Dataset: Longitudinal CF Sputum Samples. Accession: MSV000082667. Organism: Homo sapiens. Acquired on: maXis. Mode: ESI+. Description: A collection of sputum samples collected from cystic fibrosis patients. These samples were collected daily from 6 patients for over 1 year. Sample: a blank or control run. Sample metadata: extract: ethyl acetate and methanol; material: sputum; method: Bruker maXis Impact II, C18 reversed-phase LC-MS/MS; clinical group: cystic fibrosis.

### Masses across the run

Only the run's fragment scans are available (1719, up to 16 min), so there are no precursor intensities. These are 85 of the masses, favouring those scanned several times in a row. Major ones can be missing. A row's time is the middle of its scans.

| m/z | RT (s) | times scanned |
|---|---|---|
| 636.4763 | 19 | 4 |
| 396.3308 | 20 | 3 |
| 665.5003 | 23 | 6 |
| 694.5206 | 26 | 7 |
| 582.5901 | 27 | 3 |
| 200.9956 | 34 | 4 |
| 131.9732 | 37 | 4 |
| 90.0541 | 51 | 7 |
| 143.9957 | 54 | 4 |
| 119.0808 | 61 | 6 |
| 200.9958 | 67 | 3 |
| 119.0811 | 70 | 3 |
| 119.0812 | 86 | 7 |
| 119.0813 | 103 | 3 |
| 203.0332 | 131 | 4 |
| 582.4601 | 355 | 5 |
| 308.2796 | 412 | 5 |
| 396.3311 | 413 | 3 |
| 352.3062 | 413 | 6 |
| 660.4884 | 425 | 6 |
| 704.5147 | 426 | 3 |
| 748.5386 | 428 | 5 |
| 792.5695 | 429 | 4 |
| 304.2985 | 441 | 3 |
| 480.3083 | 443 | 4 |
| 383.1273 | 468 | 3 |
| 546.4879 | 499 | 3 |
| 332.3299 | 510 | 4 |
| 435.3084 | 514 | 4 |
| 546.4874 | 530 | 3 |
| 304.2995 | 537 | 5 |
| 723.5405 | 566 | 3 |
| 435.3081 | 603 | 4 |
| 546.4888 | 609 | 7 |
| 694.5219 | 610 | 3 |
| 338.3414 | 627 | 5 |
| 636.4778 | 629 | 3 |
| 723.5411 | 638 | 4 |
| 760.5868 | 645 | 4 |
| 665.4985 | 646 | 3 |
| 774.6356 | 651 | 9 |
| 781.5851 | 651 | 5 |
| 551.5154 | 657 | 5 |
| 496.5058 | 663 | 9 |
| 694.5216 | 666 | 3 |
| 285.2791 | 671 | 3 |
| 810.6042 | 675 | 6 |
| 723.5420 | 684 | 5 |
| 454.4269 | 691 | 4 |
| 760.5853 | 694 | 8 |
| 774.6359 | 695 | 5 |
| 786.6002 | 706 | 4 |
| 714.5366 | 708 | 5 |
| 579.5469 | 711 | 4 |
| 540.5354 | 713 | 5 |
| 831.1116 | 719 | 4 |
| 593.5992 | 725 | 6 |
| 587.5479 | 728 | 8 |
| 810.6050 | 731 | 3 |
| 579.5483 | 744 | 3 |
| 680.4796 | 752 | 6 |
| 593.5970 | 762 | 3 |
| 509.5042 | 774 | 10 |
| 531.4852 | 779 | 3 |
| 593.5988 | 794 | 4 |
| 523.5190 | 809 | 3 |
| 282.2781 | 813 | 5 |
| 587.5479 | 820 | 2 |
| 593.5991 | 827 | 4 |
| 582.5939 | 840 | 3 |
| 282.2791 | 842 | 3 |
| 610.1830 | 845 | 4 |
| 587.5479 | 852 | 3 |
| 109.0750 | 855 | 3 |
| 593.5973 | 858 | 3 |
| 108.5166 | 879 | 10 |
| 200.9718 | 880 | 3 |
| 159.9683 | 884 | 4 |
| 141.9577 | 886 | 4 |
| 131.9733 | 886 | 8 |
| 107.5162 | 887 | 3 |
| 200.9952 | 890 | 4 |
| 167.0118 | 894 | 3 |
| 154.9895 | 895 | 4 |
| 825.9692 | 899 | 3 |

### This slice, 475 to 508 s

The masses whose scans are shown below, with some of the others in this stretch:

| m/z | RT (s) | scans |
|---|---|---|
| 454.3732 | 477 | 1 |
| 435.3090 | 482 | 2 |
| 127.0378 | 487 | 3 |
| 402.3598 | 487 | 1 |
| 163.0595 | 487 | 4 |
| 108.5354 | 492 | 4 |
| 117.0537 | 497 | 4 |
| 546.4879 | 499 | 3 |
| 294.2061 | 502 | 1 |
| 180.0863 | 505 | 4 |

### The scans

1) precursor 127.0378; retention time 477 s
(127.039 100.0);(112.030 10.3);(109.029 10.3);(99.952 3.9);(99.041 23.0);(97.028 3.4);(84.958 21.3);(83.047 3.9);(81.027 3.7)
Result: Losses from the precursor: CH2O to 97.028, CO2 to 83.047.

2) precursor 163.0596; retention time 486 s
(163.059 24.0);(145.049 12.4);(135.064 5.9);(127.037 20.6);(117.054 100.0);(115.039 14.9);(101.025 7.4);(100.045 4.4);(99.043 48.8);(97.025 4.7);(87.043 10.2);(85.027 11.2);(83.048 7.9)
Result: Ion formula C6H11O5+; adduct and structure open.
Peaks: 83.048: C5H7O+ loss of CH4O4; 87.043: C4H7O2+ loss of C2H4O3; 99.043: C5H7O2+ loss of CH2O2 + H2O; 115.039: C5H7O3+ loss of CH4O2; 117.054: C5H9O3+ loss of CH2O2; 135.064: C5H11O4+ loss of CO; 145.049: C6H9O4+ loss of H2O; 163.059: C6H11O5+ (precursor)

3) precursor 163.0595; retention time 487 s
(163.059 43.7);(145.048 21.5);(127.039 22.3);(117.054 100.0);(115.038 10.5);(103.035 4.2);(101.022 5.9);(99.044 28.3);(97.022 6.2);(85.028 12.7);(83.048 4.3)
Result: Ion formula C6H11O5+; adduct and structure open.
Peaks: 83.048: C5H7O+ loss of CH4O4; 85.028: C4H5O2+ loss of C2H6O3; 99.044: C5H7O2+ loss of CH2O2 + H2O; 101.022: C4H5O3+ loss of C2H6O2; 115.038: C5H7O3+ loss of CH4O2; 117.054: C5H9O3+ loss of CH2O2; 127.039: C6H7O3+ loss of 2 H2O; 145.048: C6H9O4+ loss of H2O; 163.059: C6H11O5+ (precursor)

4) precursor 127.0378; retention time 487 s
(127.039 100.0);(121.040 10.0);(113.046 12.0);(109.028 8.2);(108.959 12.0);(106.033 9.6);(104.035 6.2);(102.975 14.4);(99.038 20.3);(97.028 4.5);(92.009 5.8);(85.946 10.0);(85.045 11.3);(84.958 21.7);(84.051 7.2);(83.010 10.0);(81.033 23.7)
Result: Best ion formula, uncertain: C6H7O3+. Possibly formed in the source.

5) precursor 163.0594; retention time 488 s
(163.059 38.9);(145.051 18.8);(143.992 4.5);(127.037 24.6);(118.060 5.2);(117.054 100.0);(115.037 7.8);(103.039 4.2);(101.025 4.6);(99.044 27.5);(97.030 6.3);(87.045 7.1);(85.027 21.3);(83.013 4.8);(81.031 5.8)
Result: Ion formula C6H11O5+; adduct and structure open. This scan alone may not settle the call.
Peaks: 83.013: C4H3O2+; 85.027: C4H5O2+ loss of C2H6O3; 87.045: C4H7O2+ loss of C2H4O3; 99.044: C5H7O2+ loss of CH2O2 + H2O; 103.039: C4H7O3+ loss of C2H4O2; 117.054: C5H9O3+ loss of CH2O2; 163.059: C6H11O5+ (precursor)

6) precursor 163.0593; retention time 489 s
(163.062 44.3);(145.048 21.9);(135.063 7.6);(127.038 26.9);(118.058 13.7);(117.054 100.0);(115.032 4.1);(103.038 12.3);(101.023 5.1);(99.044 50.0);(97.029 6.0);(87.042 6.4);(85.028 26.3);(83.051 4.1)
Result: Ion formula C6H11O5+; adduct and structure open.
Peaks: 85.028: C4H5O2+ loss of C2H6O3; 97.029: C5H5O2+; 99.044: C5H7O2+ loss of CH2O2 + H2O; 101.023: C4H5O3+ loss of C2H6O2; 103.038: C4H7O3+ loss of C2H4O2; 117.054: C5H9O3+ loss of CH2O2; 127.038: C6H7O3+ loss of 2 H2O; 135.063: C5H11O4+ loss of CO

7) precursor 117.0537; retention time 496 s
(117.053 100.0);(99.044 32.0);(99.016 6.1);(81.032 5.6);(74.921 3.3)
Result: Likely formula C5H8O3 ([M+H]+, ion C5H9O3+).
Peaks: 81.032: C5H5O+ loss of 2 H2O; 99.044: C5H7O2+ loss of H2O; 117.053: C5H9O3+ (precursor)

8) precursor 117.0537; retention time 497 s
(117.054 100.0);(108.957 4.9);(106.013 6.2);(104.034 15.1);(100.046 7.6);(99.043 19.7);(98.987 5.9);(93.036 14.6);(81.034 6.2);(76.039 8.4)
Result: Best ion formula, uncertain: C5H9O3+.

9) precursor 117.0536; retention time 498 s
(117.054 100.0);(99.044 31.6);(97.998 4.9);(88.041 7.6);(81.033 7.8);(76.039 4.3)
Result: Best ion formula, uncertain: C5H9O3+.
Peaks: 81.033: C5H5O+ loss of 2 H2O; 99.044: C5H7O2+ loss of H2O; 117.054: C5H9O3+ (precursor)

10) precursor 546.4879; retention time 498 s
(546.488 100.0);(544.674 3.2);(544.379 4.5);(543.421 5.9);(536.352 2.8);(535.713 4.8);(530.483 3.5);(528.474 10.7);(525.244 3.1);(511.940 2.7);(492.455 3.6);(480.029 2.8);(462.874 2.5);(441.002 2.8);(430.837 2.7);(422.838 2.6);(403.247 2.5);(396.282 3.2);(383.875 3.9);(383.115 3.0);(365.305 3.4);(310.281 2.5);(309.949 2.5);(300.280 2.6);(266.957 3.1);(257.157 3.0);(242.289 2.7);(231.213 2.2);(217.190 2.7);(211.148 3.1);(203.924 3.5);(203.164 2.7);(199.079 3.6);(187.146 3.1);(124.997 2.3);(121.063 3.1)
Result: Losses from the precursor: H2O to 528.474, 3 H2O to 492.455.

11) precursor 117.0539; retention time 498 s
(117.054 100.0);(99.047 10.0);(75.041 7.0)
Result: Best ion formula, uncertain: C5H9O3+. This scan alone may not settle the call.

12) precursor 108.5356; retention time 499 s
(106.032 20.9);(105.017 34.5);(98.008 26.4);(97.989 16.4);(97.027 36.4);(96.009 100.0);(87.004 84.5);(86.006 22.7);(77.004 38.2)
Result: Not annotated.

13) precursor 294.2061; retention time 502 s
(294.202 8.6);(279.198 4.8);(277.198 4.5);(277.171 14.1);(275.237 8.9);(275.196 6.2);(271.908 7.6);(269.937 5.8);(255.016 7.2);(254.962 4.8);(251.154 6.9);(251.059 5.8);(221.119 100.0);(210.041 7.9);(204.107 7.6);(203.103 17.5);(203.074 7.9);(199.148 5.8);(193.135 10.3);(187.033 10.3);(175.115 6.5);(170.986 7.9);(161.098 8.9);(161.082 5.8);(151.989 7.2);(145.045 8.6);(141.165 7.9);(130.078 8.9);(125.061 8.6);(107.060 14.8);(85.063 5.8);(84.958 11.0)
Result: Ion formula C17H28NO3+; adduct and structure open.
Peaks: 125.061: C7H9O2+ loss of C10H19NO; 141.165: C10H21+ loss of C7H7NO3; 199.148: C15H19+; 221.119: C13H17O3+ loss of C4H11N; 294.202: C17H28NO3+ (precursor)

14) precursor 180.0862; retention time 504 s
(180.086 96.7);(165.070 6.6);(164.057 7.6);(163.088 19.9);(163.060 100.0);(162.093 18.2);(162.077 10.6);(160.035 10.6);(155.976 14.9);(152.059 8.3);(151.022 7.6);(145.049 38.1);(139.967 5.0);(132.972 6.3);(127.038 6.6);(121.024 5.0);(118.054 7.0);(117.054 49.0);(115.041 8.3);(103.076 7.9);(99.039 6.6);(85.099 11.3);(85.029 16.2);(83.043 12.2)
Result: Ion formula C6H14NO5+; adduct and structure open.
Peaks: 85.029: C4H5O2+; 103.076: C5H11O2+ loss of CH3NO3; 117.054: C5H9O3+ loss of CH5NO2; 127.038: C6H7O3+ loss of 2 H2O + NH3; 145.049: C6H9O4+ loss of H2O + NH3; 162.077: C6H12NO4+ loss of H2O; 163.060: C6H11O5+ loss of NH3; 180.086: C6H14NO5+ (precursor)

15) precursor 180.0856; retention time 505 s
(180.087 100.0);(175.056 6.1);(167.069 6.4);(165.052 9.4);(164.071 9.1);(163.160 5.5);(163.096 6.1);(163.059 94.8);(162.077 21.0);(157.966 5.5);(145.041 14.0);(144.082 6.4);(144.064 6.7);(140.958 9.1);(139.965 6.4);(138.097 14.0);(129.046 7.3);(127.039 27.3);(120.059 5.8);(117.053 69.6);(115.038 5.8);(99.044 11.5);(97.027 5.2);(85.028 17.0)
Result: Ion formula C6H14NO5+; adduct and structure open.
Peaks: 85.028: C4H5O2+; 97.027: C5H5O2+; 99.044: C5H7O2+; 115.038: C5H7O3+; 117.053: C5H9O3+ loss of CH5NO2; 127.039: C6H7O3+ loss of 2 H2O + NH3; 144.064: C6H10NO3+ loss of 2 H2O; 162.077: C6H12NO4+ loss of H2O; 163.059: C6H11O5+ loss of NH3; 180.087: C6H14NO5+ (precursor)

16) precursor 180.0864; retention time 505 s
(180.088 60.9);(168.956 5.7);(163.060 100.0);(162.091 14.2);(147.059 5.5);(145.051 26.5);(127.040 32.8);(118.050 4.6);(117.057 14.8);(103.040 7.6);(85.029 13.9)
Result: Ion formula C6H14NO5+; adduct and structure open.
Peaks: 85.029: C4H5O2+; 127.040: C6H7O3+ loss of 2 H2O + NH3; 163.060: C6H11O5+ loss of NH3; 180.088: C6H14NO5+ (precursor)
Possible structures for C6H10O5 [M+NH4]+ (probability): Meglutol, CC(O)(CC(=O)O)CC(=O)O 16%; conduritol b epoxide, OC1C(O)C(O)C2OC2C1O 6%; 1,6-anhydro-b-glucose, OC1C2COC(O2)C(O)C1O 5%; 3,6-anhydro-galactose, OC1OC2COC(C1O)C2O 5%; 2-deoxy-glucono-1,5-lactone, O=C1CC(O)C(O)C(CO)O1 4%; none of these 64%

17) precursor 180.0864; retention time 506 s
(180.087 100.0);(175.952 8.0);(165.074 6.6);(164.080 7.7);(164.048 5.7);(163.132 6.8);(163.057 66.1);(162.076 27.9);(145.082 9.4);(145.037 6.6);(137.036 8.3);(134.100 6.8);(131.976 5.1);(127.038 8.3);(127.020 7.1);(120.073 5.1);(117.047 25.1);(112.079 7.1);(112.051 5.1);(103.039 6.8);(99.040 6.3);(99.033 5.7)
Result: Ion formula C6H14NO5+; adduct and structure open. This scan alone may not settle the call.

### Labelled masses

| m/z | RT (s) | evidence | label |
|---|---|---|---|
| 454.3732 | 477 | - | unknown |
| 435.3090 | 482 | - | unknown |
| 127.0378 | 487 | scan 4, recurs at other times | tentatively C6H7O3+ (perhaps background, or a peak's tail) |
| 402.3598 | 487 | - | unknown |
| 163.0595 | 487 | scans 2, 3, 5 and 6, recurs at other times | C6H11O5+ (perhaps background, or a peak's tail) |
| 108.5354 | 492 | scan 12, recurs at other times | unknown (perhaps background, or a peak's tail) |
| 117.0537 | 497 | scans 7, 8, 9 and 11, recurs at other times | probably C5H8O3 [M+H]+ (perhaps background, or a peak's tail) |
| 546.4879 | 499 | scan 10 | unknown |
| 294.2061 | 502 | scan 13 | C17H28NO3+ |
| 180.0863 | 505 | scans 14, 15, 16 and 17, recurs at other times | C6H14NO5+ (perhaps background, or a peak's tail) |